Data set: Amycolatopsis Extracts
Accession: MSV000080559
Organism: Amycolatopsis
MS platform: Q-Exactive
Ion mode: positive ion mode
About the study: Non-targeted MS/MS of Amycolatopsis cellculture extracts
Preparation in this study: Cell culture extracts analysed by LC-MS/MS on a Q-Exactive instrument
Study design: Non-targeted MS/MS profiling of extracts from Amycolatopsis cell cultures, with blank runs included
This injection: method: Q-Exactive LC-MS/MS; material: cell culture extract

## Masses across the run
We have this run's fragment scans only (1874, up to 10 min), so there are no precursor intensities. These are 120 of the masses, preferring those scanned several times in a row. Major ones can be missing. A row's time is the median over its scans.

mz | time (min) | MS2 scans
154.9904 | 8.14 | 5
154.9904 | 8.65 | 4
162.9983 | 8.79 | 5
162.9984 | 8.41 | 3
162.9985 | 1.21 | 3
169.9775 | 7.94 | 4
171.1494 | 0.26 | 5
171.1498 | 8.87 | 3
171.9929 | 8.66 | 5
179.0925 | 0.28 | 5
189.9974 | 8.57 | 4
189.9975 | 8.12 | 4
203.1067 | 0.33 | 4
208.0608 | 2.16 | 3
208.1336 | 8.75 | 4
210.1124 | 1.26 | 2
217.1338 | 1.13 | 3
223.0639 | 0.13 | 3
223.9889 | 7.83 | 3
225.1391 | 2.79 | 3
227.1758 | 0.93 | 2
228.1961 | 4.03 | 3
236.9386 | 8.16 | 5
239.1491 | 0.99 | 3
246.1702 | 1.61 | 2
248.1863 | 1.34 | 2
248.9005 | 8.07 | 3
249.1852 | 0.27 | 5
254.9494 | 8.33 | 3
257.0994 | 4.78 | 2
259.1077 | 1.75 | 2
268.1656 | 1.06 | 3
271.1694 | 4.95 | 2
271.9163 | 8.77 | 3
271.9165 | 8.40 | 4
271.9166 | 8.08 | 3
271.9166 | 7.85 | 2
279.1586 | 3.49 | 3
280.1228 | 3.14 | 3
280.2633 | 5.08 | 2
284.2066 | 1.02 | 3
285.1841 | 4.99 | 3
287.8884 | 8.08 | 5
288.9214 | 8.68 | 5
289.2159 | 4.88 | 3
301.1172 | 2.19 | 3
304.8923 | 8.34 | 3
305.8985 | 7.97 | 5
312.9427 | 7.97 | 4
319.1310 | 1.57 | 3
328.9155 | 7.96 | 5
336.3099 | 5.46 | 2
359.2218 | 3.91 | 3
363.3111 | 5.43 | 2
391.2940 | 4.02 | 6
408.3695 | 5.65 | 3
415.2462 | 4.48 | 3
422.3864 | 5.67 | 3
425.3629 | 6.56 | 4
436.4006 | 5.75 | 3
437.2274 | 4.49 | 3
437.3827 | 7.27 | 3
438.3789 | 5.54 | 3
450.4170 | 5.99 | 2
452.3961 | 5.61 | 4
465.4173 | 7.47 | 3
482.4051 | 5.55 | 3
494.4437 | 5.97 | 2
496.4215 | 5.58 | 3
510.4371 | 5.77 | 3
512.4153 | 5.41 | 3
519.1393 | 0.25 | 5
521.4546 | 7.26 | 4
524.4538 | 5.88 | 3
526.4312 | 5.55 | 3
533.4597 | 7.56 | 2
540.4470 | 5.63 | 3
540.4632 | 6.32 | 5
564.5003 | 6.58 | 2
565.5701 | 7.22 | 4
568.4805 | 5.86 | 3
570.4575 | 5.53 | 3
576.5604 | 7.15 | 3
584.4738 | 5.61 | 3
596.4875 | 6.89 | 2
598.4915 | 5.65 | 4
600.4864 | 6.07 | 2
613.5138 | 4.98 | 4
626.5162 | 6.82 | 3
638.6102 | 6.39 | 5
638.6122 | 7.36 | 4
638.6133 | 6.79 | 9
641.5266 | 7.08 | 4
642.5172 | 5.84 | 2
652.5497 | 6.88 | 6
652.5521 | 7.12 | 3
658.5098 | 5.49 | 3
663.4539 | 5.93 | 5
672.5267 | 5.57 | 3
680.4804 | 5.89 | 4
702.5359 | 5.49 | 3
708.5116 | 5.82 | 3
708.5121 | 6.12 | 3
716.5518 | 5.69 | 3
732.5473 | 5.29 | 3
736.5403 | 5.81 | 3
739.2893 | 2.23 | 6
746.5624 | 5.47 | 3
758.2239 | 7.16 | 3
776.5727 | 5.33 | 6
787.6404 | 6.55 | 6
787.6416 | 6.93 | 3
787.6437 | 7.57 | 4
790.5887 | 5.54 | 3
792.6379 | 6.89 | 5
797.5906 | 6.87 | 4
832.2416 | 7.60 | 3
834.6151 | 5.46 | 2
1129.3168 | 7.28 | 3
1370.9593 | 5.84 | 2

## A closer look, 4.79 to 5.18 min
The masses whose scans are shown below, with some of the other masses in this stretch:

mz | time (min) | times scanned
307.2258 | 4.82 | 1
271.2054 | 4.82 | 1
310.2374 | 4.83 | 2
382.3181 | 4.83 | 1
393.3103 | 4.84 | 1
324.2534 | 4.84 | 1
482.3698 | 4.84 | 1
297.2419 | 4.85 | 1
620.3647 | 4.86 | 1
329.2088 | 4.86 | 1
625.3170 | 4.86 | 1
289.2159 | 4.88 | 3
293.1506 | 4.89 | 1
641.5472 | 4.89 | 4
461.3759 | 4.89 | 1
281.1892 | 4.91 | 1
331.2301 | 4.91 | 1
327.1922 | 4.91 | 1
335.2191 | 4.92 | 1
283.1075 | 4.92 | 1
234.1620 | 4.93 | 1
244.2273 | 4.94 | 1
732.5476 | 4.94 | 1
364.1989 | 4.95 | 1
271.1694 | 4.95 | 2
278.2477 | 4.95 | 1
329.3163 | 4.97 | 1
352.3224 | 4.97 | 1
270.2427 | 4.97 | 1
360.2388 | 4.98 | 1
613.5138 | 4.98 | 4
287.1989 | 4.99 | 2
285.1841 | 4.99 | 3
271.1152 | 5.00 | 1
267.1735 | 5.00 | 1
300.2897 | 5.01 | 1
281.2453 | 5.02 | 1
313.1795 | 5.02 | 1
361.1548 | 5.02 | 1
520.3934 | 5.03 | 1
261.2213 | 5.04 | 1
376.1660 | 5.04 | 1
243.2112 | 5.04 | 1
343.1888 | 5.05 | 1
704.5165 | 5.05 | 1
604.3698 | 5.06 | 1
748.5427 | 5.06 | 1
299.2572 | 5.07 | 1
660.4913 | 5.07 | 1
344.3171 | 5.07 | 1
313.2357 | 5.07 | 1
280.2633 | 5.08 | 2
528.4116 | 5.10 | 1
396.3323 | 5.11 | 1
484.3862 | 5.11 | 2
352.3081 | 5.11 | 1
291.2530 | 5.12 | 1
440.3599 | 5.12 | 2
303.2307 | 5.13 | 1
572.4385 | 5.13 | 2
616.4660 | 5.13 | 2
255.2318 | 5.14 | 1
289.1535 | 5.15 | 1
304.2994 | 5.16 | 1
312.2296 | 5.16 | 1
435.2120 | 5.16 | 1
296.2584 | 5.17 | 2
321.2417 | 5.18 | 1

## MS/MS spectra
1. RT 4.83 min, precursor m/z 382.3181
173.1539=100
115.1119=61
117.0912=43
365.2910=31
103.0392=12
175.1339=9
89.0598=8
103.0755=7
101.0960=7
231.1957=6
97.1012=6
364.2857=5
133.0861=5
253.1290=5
Likely formula C19H40O6 ([M+NH4]+, ion C19H44NO6+). (p = 0.96). Class: Organooxygen compounds.
Fragment ions:
  89.0598 C4H9O2+
  97.1012 C7H13+
  101.0960 C6H13O+
  103.0392 C4H7O3+
  103.0755 C5H11O2+
  115.1119 C7H15O+
  117.0912 C6H13O2+
  133.0861 C6H13O3+
  173.1539 C10H21O2+
  175.1339 C9H19O3+
  365.2910 C19H41O6+ (loss of NH3)
Possible structures for C19H40O6 [M+NH4]+ (probability):
  5,8,11,14-tetramethyl-4,7,10,13,16-pentaoxaicosan-2-ol, CCCCOCC(C)OCC(C)OCC(C)OCC(C)OCC(C)O 47%
  CCCCOC(C)COC(C)COC(C)COC(C)COC(C)CO 11%
  CC(C)COC(C)COC(C)COC(C)COC(C)COC(C)CO 9%
  none of these 33%

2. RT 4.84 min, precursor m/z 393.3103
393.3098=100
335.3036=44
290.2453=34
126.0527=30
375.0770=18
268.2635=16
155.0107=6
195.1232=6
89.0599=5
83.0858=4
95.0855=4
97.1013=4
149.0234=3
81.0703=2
Likely Myristamidopropyl betaine, CCCCCCCCCCCCCC(=O)NCCC[N+](C)(C)CC(=O)[O-] or a close isomer (C21H42N2O3, [M+Na]+). (p = 0.73).
Fragment ions:
  81.0703 C6H9+
  83.0858 C6H11+
  95.0855 C7H11+
  97.1013 C7H13+
  126.0527 C4H9NNaO2+
  268.2635 C17H34NO+
  290.2453 C17H33NNaO+
  335.3036 C19H40N2NaO+ (loss of C2H2O2)
  393.3098 C21H42N2NaO3+ precursor

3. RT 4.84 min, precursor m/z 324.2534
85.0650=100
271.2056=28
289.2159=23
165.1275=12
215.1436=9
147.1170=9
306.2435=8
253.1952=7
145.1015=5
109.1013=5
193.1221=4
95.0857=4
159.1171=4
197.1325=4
Ion formula probably C19H34NO3+. Another ion of the same compound would help confirm this. (p = 0.76).
Fragment ions:
  85.0650 C5H9O+
  95.0857 C7H11+
  109.1013 C8H13+
  145.1015 C11H13+
  147.1170 C11H15+
  165.1275 C11H17O+
  193.1221 C12H17O2+
  253.1952 C19H25+
  271.2056 C19H27O+ (loss of 2 H2O + NH3)
  289.2159 C19H29O2+ (loss of H2O + NH3)
  306.2435 C19H32NO2+ (loss of H2O)

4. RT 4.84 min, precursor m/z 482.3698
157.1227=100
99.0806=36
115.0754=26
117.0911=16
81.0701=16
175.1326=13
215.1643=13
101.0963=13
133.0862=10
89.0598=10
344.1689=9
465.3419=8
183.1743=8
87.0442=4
Likely formula C24H48O8 ([M+NH4]+, ion C24H52NO8+). (p = 0.91).
Fragment ions:
  81.0701 C6H9+
  89.0598 C4H9O2+
  99.0806 C6H11O+
  101.0963 C6H13O+
  115.0754 C6H11O2+
  117.0911 C6H13O2+
  133.0862 C6H13O3+
  157.1227 C9H17O2+
  175.1326 C9H19O3+
  183.1743 C12H23O+
  215.1643 C12H23O3+
  465.3419 C24H49O8+ (loss of NH3)

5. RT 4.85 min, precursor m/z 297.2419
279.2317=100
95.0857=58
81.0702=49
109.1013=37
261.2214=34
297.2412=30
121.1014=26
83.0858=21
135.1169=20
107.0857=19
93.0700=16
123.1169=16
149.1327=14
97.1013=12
Composition C18H33O3+; not identified further. (p = 1.00).
Fragment ions:
  81.0702 C6H9+
  83.0858 C6H11+
  93.0700 C7H9+
  95.0857 C7H11+
  97.1013 C7H13+
  107.0857 C8H11+
  109.1013 C8H13+
  121.1014 C9H13+
  123.1169 C9H15+
  135.1169 C10H15+
  149.1327 C11H17+
  261.2214 C18H29O+ (loss of 2 H2O)
  279.2317 C18H31O2+ (loss of H2O)
  297.2412 C18H33O3+ precursor

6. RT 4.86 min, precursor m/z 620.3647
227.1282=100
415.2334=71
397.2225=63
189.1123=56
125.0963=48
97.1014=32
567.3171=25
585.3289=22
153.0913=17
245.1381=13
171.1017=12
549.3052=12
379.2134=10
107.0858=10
Ion formula probably C30H54NO12+.
Fragment ions:
  97.1014 C7H13+
  107.0858 C8H11+
  125.0963 C8H13O+
  153.0913 C9H13O2+
  171.1017 C9H15O3+
  189.1123 C9H17O4+
  227.1282 C12H19O4+
  245.1381 C12H21O5+
  397.2225 C21H33O7+
  415.2334 C21H35O8+
  549.3052 C30H45O9+
  567.3171 C30H47O10+ (loss of 2 H2O + NH3)
  585.3289 C30H49O11+ (loss of H2O + NH3)

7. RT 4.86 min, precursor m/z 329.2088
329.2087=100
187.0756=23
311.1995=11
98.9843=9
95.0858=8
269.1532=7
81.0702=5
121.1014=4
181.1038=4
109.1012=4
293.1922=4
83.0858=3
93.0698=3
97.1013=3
Ion formula probably C19H30NaO3+. Another ion of the same compound would help confirm this. (p = 0.89).
Fragment ions:
  81.0702 C6H9+
  83.0858 C6H11+
  93.0698 C7H9+
  95.0858 C7H11+
  97.1013 C7H13+
  109.1012 C8H13+
  121.1014 C9H13+
  311.1995 C19H28NaO2+ (loss of H2O)
  329.2087 C19H30NaO3+ precursor

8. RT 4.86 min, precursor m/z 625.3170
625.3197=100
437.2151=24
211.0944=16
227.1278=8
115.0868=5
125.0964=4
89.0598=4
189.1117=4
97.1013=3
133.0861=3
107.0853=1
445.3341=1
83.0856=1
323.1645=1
Ion formula probably C30H50NaO12+.
Fragment ions:
  83.0856 C6H11+
  89.0598 C4H9O2+
  97.1013 C7H13+
  107.0853 C8H11+
  125.0964 C8H13O+
  133.0861 C6H13O3+
  189.1117 C9H17O4+
  211.0944 C9H16NaO4+
  227.1278 C12H19O4+
  323.1645 C21H23O3+
  445.3341 C28H45O4+
  625.3197 C30H50NaO12+ precursor

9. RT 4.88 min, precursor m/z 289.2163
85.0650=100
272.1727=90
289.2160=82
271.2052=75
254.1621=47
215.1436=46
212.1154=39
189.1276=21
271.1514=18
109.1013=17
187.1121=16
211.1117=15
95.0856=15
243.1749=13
Composition C19H29O2+; not identified further. (p = 1.00).
Fragment ions:
  85.0650 C5H9O+
  95.0856 C7H11+
  109.1013 C8H13+
  187.1121 C13H15O+
  189.1276 C13H17O+
  215.1436 C15H19O+ (loss of C4H10O)
  243.1749 C17H23O+ (loss of C2H6O)
  271.2052 C19H27O+ (loss of H2O)
  289.2160 C19H29O2+ precursor

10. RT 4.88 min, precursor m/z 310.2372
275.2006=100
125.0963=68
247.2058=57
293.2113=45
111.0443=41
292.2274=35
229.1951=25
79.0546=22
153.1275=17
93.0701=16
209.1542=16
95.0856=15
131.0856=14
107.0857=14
Composition C18H32NO3+; not identified further. (p = 0.98).
Fragment ions:
  79.0546 C6H7+
  93.0701 C7H9+
  95.0856 C7H11+
  107.0857 C8H11+
  111.0443 C6H7O2+
  125.0963 C8H13O+
  131.0856 C10H11+
  153.1275 C10H17O+
  209.1542 C13H21O2+
  229.1951 C17H25+
  247.2058 C17H27O+ (loss of CH5NO2)
  275.2006 C18H27O2+ (loss of H2O + NH3)
  292.2274 C18H30NO2+ (loss of H2O)
  293.2113 C18H29O3+ (loss of NH3)

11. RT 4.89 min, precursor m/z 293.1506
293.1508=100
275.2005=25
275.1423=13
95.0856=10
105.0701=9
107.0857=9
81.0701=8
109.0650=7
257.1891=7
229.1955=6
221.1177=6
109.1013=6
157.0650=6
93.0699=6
Likely formula C18H22O2 ([M+Na]+, ion C18H22NaO2+). Another ion of the same compound would help confirm this. (p = 0.70).
Fragment ions:
  81.0701 C6H9+
  93.0699 C7H9+
  95.0856 C7H11+
  105.0701 C8H9+
  107.0857 C8H11+
  109.0650 C7H9O+
  109.1013 C8H13+
  157.0650 C11H9O+
  275.1423 C18H20NaO+ (loss of H2O)
  293.1508 C18H22NaO2+ precursor

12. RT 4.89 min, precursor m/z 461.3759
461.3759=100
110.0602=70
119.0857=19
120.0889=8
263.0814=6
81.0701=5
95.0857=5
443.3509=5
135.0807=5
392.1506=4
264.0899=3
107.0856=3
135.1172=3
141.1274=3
Ion formula probably C28H49N2O3+. A better scan would help confirm this. (p = 0.54).
Fragment ions:
  81.0701 C6H9+
  95.0857 C7H11+
  107.0856 C8H11+
  110.0602 C6H8NO+
  119.0857 C9H11+
  135.0807 C9H11O+
  135.1172 C10H15+
  141.1274 C9H17O+
  461.3759 C28H49N2O3+ precursor

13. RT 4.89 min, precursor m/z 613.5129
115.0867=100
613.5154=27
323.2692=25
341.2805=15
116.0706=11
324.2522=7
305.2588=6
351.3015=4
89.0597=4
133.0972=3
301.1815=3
Likely formula C35H68N2O6 ([M+H]+, ion C35H69N2O6+). (p = 0.99).
Fragment ions:
  115.0867 C5H11N2O+
  116.0706 C5H10NO2+
  305.2588 C19H33N2O+
  323.2692 C19H35N2O2+
  324.2522 C19H34NO3+
  341.2805 C19H37N2O3+
  351.3015 C21H39N2O2+
  613.5154 C35H69N2O6+ precursor
Possible structures for C35H68N2O6 [M+H]+ (probability):
  CCCCCCCCCCCCCC(O)CC(=O)OC(CCCCCCCCCCC)CC(=O)NC(CCCN)C(=O)O (in silico) 20%
  none of these 80%

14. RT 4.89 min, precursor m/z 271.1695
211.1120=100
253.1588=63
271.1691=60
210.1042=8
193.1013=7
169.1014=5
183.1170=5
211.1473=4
Comes out with scan 11, and the two masses fit one molecule, C18H22O2, as [M+Na]+ there and [M+H]+ here. That would make the ion C18H23O2+.
Fragment ions:
  169.1014 C13H13+
  183.1170 C14H15+ (loss of C4H8O2)
  193.1013 C15H13+
  211.1120 C15H15O+ (loss of C3H8O)
  211.1473 C16H19+ (loss of C2H4O2)
  253.1588 C18H21O+ (loss of H2O)
  271.1691 C18H23O2+ precursor

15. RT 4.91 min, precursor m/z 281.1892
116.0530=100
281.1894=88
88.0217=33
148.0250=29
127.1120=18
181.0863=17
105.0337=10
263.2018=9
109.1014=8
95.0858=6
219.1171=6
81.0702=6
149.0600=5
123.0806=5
Fragments with one fitting formula: 127.1120 C8H15O+, 109.1014 C8H13+, 95.0858 C7H11+, 81.0702 C6H9+. Ranked ion formulas (unconfirmed): C12H29N2O3S+, score 0.13. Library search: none.

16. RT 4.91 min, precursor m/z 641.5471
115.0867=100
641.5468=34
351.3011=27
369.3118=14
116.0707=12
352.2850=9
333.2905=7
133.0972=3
Likely formula C37H72N2O6 ([M+H]+, ion C37H73N2O6+). (p = 0.96).
Fragment ions:
  115.0867 C5H11N2O+
  116.0707 C5H10NO2+
  333.2905 C21H37N2O+
  351.3011 C21H39N2O2+
  352.2850 C21H38NO3+
  369.3118 C21H41N2O3+
  641.5468 C37H73N2O6+ precursor
Possible structures for C37H72N2O6 [M+H]+ (probability):
  CCCCCCCCCCCCCC(O)CC(=O)OC(CCCCCCCCCCCCC)CC(=O)NC(CCCN)C(=O)O (in silico) 12%
  CC(C)CCCCCCCCCCC(O)CC(=O)OC(CCCCCCCCCCC(C)C)CC(=O)NC(CCCN)C(=O)O (in silico) 5%
  none of these 83%

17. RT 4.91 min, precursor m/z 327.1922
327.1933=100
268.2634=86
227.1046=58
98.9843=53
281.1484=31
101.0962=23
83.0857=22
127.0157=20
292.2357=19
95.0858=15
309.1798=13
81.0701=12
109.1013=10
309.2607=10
Fragments with one fitting formula: 109.1013 C8H13+, 95.0858 C7H11+, 83.0857 C6H11+, 81.0701 C6H9+. No confident formula. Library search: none.

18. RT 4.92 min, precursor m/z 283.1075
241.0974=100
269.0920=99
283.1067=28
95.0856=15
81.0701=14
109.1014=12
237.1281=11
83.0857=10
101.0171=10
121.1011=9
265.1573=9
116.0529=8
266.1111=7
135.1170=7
Ion formula probably C16H15N2O3+. (p = 0.65).
Fragment ions:
  81.0701 C6H9+
  241.0974 C14H13N2O2+ (loss of C2H2O)
  269.0920 C15H13N2O3+ (loss of CH2)
  283.1067 C16H15N2O3+ precursor

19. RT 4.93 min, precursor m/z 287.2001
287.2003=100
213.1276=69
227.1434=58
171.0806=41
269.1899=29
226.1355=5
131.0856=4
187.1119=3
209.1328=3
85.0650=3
Composition C19H27O2+; not identified further. (p = 1.00). Class: Prenol lipids.
Fragment ions:
  131.0856 C10H11+
  171.0806 C12H11O+
  187.1119 C13H15O+
  209.1328 C16H17+
  213.1276 C15H17O+ (loss of C4H10O)
  227.1434 C16H19O+ (loss of C3H8O)
  269.1899 C19H25O+ (loss of H2O)
  287.2003 C19H27O2+ precursor

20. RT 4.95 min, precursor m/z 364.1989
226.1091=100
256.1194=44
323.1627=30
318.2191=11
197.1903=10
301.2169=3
Ion formula probably C17H26N5O4+. (p = 0.69).
Fragment ions:
  226.1091 C14H14N2O+•
Possible structures for C17H25N5O4 [M+H]+ (probability):
  COCN(COC)c1nc(-c2ccccc2)nc(N(COC)COC)n1 16%
  none of these 84%

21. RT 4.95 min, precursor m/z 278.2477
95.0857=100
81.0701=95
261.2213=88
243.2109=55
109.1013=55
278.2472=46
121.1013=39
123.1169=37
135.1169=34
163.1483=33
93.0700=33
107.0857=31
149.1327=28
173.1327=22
Composition C18H32NO+; not identified further. (p = 0.96).
Fragment ions:
  81.0701 C6H9+
  93.0700 C7H9+
  95.0857 C7H11+
  107.0857 C8H11+
  109.1013 C8H13+
  121.1013 C9H13+
  123.1169 C9H15+
  135.1169 C10H15+
  149.1327 C11H17+
  163.1483 C12H19+
  243.2109 C18H27+ (loss of H2O + NH3)
  261.2213 C18H29O+ (loss of NH3)
  278.2472 C18H32NO+ precursor

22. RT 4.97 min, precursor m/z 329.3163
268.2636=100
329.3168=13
Likely N,N-dimethyl-3-(tetradecanoylamino)propan-1-amine oxide, CCCCCCCCCCCCCC(=O)NCCC[N+](C)(C)[O-] or a close isomer (C19H40N2O2, [M+H]+). (p = 0.71). Class: Fatty Acyls.
Fragment ions:
  268.2636 C17H34NO+ (loss of C2H7NO)
  329.3168 C19H41N2O2+ precursor

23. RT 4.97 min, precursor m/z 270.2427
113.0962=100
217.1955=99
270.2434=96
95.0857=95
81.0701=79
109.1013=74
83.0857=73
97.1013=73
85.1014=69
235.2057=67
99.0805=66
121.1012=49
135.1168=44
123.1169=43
Composition C16H32NO2+; not identified further. (p = 0.99).
Fragment ions:
  81.0701 C6H9+
  83.0857 C6H11+
  85.1014 C6H13+
  95.0857 C7H11+
  97.1013 C7H13+
  99.0805 C6H11O+
  109.1013 C8H13+
  113.0962 C7H13O+
  121.1012 C9H13+
  123.1169 C9H15+
  135.1168 C10H15+
  217.1955 C16H25+ (loss of 2 H2O + NH3)
  235.2057 C16H27O+ (loss of H2O + NH3)
  270.2434 C16H32NO2+ precursor

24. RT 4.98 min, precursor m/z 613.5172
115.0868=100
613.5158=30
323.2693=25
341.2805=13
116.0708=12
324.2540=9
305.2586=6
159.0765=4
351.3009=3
Likely formula C35H68N2O6 ([M+H]+, ion C35H69N2O6+). (p = 0.99). Class: Carboxylic acids and derivatives.
Fragment ions:
  115.0868 C5H11N2O+
  116.0708 C5H10NO2+
  305.2586 C19H33N2O+
  323.2693 C19H35N2O2+
  324.2540 C19H34NO3+
  341.2805 C19H37N2O3+
  613.5158 C35H69N2O6+ precursor
Possible structures for C35H68N2O6 [M+H]+ (probability):
  CCCCCCCCCCCCCC(O)CC(=O)OC(CCCCCCCCCCC)CC(=O)NC(CCCN)C(=O)O (in silico) 20%
  none of these 80%

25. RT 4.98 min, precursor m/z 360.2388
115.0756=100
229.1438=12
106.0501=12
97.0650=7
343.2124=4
Composition C18H34NO6+; not identified further. (p = 0.99).
Fragment ions:
  97.0650 C6H9O+
  115.0756 C6H11O2+
  229.1438 C12H21O4+

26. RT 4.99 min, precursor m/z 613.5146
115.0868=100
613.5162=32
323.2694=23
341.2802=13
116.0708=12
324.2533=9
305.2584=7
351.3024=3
Likely formula C35H68N2O6 ([M+H]+, ion C35H69N2O6+). (p = 0.99).
Fragment ions:
  115.0868 C5H11N2O+
  116.0708 C5H10NO2+
  305.2584 C19H33N2O+
  323.2694 C19H35N2O2+
  324.2533 C19H34NO3+
  341.2802 C19H37N2O3+
  613.5162 C35H69N2O6+ precursor
Possible structures for C35H68N2O6 [M+H]+ (probability):
  CCCCCCCCCCCCCC(O)CC(=O)OC(CCCCCCCCCCC)CC(=O)NC(CCCN)C(=O)O (in silico) 20%
  none of these 80%

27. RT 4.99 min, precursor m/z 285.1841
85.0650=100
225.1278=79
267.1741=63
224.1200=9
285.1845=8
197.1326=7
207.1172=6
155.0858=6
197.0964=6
Composition C19H25O2+; not identified further. (p = 1.00).
Fragment ions:
  85.0650 C5H9O+
  155.0858 C12H11+
  197.0964 C14H13O+ (loss of C5H12O)
  197.1326 C15H17+ (loss of C4H8O2)
  207.1172 C16H15+
  225.1278 C16H17O+ (loss of C3H8O)
  267.1741 C19H23O+ (loss of H2O)
  285.1845 C19H25O2+ precursor

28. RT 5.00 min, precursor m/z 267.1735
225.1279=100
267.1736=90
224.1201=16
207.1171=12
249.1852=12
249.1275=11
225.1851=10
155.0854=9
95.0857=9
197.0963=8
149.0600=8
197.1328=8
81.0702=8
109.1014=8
Composition C19H23O+; not identified further. (p = 1.00).
Fragment ions:
  81.0702 C6H9+
  95.0857 C7H11+
  109.1014 C8H13+
  155.0854 C12H11+
  197.0963 C14H13O+ (loss of C5H10)
  197.1328 C15H17+ (loss of C4H6O)
  207.1171 C16H15+ (loss of C3H8O)
  224.1201 C16H16O+•
  225.1279 C16H17O+ (loss of C3H6)
  267.1736 C19H23O+ precursor

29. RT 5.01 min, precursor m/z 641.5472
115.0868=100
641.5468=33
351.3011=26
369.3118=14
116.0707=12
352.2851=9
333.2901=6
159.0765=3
Likely formula C37H72N2O6 ([M+H]+, ion C37H73N2O6+). (p = 0.96).
Fragment ions:
  115.0868 C5H11N2O+
  116.0707 C5H10NO2+
  333.2901 C21H37N2O+
  351.3011 C21H39N2O2+
  352.2851 C21H38NO3+
  369.3118 C21H41N2O3+
  641.5468 C37H73N2O6+ precursor
Possible structures for C37H72N2O6 [M+H]+ (probability):
  CCCCCCCCCCCCCC(O)CC(=O)OC(CCCCCCCCCCCCC)CC(=O)NC(CCCN)C(=O)O (in silico) 12%
  CC(C)CCCCCCCCCCC(O)CC(=O)OC(CCCCCCCCCCC(C)C)CC(=O)NC(CCCN)C(=O)O (in silico) 5%
  none of these 83%

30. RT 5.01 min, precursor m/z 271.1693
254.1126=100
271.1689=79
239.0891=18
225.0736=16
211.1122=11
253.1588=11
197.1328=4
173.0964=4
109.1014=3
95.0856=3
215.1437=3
Appears at about the same time as scan 11, and together they fit one molecule, C18H22O2, as [M+Na]+ there and [M+H]+ here. That would make the ion C18H23O2+.

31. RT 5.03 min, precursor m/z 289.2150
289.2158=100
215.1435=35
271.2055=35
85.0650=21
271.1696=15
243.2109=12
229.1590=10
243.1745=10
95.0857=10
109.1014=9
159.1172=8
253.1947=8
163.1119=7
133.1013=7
Composition C19H29O2+; not identified further. (p = 1.00).
Fragment ions:
  85.0650 C5H9O+
  95.0857 C7H11+
  109.1014 C8H13+
  133.1013 C10H13+
  159.1172 C12H15+
  163.1119 C11H15O+
  215.1435 C15H19O+ (loss of C4H10O)
  229.1590 C16H21O+ (loss of C3H8O)
  243.1745 C17H23O+ (loss of C2H6O)
  243.2109 C18H27+ (loss of CH2O2)
  253.1947 C19H25+ (loss of 2 H2O)
  271.2055 C19H27O+ (loss of H2O)
  289.2158 C19H29O2+ precursor

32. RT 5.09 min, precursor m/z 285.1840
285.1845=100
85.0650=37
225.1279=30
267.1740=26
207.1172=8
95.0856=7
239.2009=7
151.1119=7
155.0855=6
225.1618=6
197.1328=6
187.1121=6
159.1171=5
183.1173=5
Composition C19H25O2+; not identified further. (p = 1.00).
Fragment ions:
  85.0650 C5H9O+
  95.0856 C7H11+
  151.1119 C10H15O+
  155.0855 C12H11+
  159.1171 C12H15+
  183.1173 C14H15+
  187.1121 C13H15O+ (loss of C6H10O)
  197.1328 C15H17+ (loss of C4H8O2)
  207.1172 C16H15+
  225.1279 C16H17O+ (loss of C3H8O)
  267.1740 C19H23O+ (loss of H2O)
  285.1845 C19H25O2+ precursor

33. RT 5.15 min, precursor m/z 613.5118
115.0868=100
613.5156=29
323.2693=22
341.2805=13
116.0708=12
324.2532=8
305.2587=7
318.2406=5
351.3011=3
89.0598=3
Likely formula C35H68N2O6 ([M+H]+, ion C35H69N2O6+). (p = 0.98).
Fragment ions:
  115.0868 C5H11N2O+
  116.0708 C5H10NO2+
  305.2587 C19H33N2O+
  323.2693 C19H35N2O2+
  324.2532 C19H34NO3+
  341.2805 C19H37N2O3+
  613.5156 C35H69N2O6+ precursor
Possible structures for C35H68N2O6 [M+H]+ (probability):
  CCCCCCCCCCCCCC(O)CC(=O)OC(CCCCCCCCCCC)CC(=O)NC(CCCN)C(=O)O (in silico) 20%
  none of these 80%

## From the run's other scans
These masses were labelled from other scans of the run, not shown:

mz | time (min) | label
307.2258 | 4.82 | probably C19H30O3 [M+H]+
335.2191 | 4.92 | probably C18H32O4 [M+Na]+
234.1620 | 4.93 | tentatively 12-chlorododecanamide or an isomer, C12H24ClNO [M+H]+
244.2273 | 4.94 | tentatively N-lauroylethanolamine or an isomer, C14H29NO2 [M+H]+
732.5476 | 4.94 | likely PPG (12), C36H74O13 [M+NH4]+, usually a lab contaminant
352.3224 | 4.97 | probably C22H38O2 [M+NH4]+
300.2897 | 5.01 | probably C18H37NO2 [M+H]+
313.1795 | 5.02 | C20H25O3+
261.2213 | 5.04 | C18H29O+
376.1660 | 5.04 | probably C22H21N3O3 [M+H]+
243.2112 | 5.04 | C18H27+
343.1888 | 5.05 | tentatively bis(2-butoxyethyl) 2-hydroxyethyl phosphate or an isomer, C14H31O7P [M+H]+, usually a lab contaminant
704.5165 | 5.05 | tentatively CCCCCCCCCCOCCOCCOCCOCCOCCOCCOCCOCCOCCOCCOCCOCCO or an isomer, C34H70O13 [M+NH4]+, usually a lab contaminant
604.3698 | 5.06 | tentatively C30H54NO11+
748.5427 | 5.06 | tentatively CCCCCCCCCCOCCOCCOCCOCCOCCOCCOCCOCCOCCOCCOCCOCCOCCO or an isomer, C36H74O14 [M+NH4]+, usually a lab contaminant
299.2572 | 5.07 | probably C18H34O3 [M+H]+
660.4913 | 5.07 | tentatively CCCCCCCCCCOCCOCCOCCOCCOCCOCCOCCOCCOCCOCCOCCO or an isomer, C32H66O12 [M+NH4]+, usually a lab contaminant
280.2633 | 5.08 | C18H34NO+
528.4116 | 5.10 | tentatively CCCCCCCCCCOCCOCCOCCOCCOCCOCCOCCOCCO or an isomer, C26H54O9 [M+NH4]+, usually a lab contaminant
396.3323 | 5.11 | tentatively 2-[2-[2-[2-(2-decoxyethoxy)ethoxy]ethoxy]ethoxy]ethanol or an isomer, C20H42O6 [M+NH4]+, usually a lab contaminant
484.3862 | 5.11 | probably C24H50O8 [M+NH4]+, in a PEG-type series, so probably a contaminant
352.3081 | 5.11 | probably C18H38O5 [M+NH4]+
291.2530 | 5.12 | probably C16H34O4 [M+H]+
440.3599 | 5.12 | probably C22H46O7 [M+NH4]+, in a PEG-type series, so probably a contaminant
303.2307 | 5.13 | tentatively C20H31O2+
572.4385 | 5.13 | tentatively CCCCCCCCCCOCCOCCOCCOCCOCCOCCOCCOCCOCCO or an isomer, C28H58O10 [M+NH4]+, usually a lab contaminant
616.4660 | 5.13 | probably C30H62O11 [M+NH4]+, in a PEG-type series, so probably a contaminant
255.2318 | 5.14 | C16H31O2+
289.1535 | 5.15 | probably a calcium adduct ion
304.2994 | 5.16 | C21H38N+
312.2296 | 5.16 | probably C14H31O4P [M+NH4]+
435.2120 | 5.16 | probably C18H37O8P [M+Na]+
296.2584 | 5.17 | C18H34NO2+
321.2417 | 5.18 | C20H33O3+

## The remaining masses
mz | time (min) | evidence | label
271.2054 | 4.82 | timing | probably [M+H-2H2O]+ of the molecule that gives 307.2258 (C19H30O3)
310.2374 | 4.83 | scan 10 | C18H32NO3+
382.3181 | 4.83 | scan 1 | probably C19H40O6 [M+NH4]+
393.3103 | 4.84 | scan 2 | likely Myristamidopropyl betaine or an isomer, C21H42N2O3 [M+Na]+, usually a lab contaminant
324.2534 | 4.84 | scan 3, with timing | probably [M+NH4]+ of the molecule that gives 307.2258 (C19H30O3)
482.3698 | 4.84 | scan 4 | probably C24H48O8 [M+NH4]+
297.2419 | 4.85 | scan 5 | C18H33O3+
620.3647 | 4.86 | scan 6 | tentatively C30H54NO12+
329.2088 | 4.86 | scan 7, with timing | probably [M+Na]+ of the molecule that gives 307.2258 (C19H30O3)
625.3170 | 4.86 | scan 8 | tentatively C30H50NaO12+
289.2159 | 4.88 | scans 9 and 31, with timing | probably [M+H-H2O]+ of the molecule that gives 307.2258 (C19H30O3)
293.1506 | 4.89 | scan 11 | probably C18H22O2 [M+Na]+
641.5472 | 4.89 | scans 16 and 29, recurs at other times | probably C37H72N2O6 [M+H]+ (perhaps background, or a peak's tail)
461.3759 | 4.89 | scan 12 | tentatively C28H49N2O3+
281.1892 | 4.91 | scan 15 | unknown
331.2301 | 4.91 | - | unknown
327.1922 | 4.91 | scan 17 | unknown
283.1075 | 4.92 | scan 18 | tentatively C16H15N2O3+
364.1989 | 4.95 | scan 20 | tentatively C17H26N5O4+
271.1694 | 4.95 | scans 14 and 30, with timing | probably [M+H]+ of the molecule that gives 293.1506 (C18H22O2)
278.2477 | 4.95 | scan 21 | C18H32NO+
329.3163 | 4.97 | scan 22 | likely N,N-dimethyl-3-(tetradecanoylamino)propan-1-amine oxide or an isomer, C19H40N2O2 [M+H]+, usually a lab contaminant
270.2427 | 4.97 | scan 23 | C16H32NO2+
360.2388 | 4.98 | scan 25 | C18H34NO6+
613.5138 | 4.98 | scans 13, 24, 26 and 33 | probably C35H68N2O6 [M+H]+
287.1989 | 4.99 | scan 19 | C19H27O2+
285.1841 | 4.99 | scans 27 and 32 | C19H25O2+
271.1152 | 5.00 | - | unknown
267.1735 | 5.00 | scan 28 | C19H23O+
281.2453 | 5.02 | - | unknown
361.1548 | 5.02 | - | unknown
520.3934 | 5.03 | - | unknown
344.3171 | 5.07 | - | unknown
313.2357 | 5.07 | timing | probably [M+Na]+ of the molecule that gives 291.2530 (C16H34O4)

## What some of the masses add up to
- At 4.82 min, 5 masses probably come from one molecule, C19H30O3: 307.2258 [M+H]+, 329.2088 [M+Na]+, 324.2534 [M+NH4]+, 289.2159 [M+H-H2O]+ and 271.2054 [M+H-2H2O]+.
- At 4.89 min, 2 masses probably come from one molecule, C18H22O2: 293.1506 [M+Na]+ and 271.1694 [M+H]+.
- At 5.12 min, 2 masses probably come from one molecule, C16H34O4: 291.2530 [M+H]+ and 313.2357 [M+Na]+.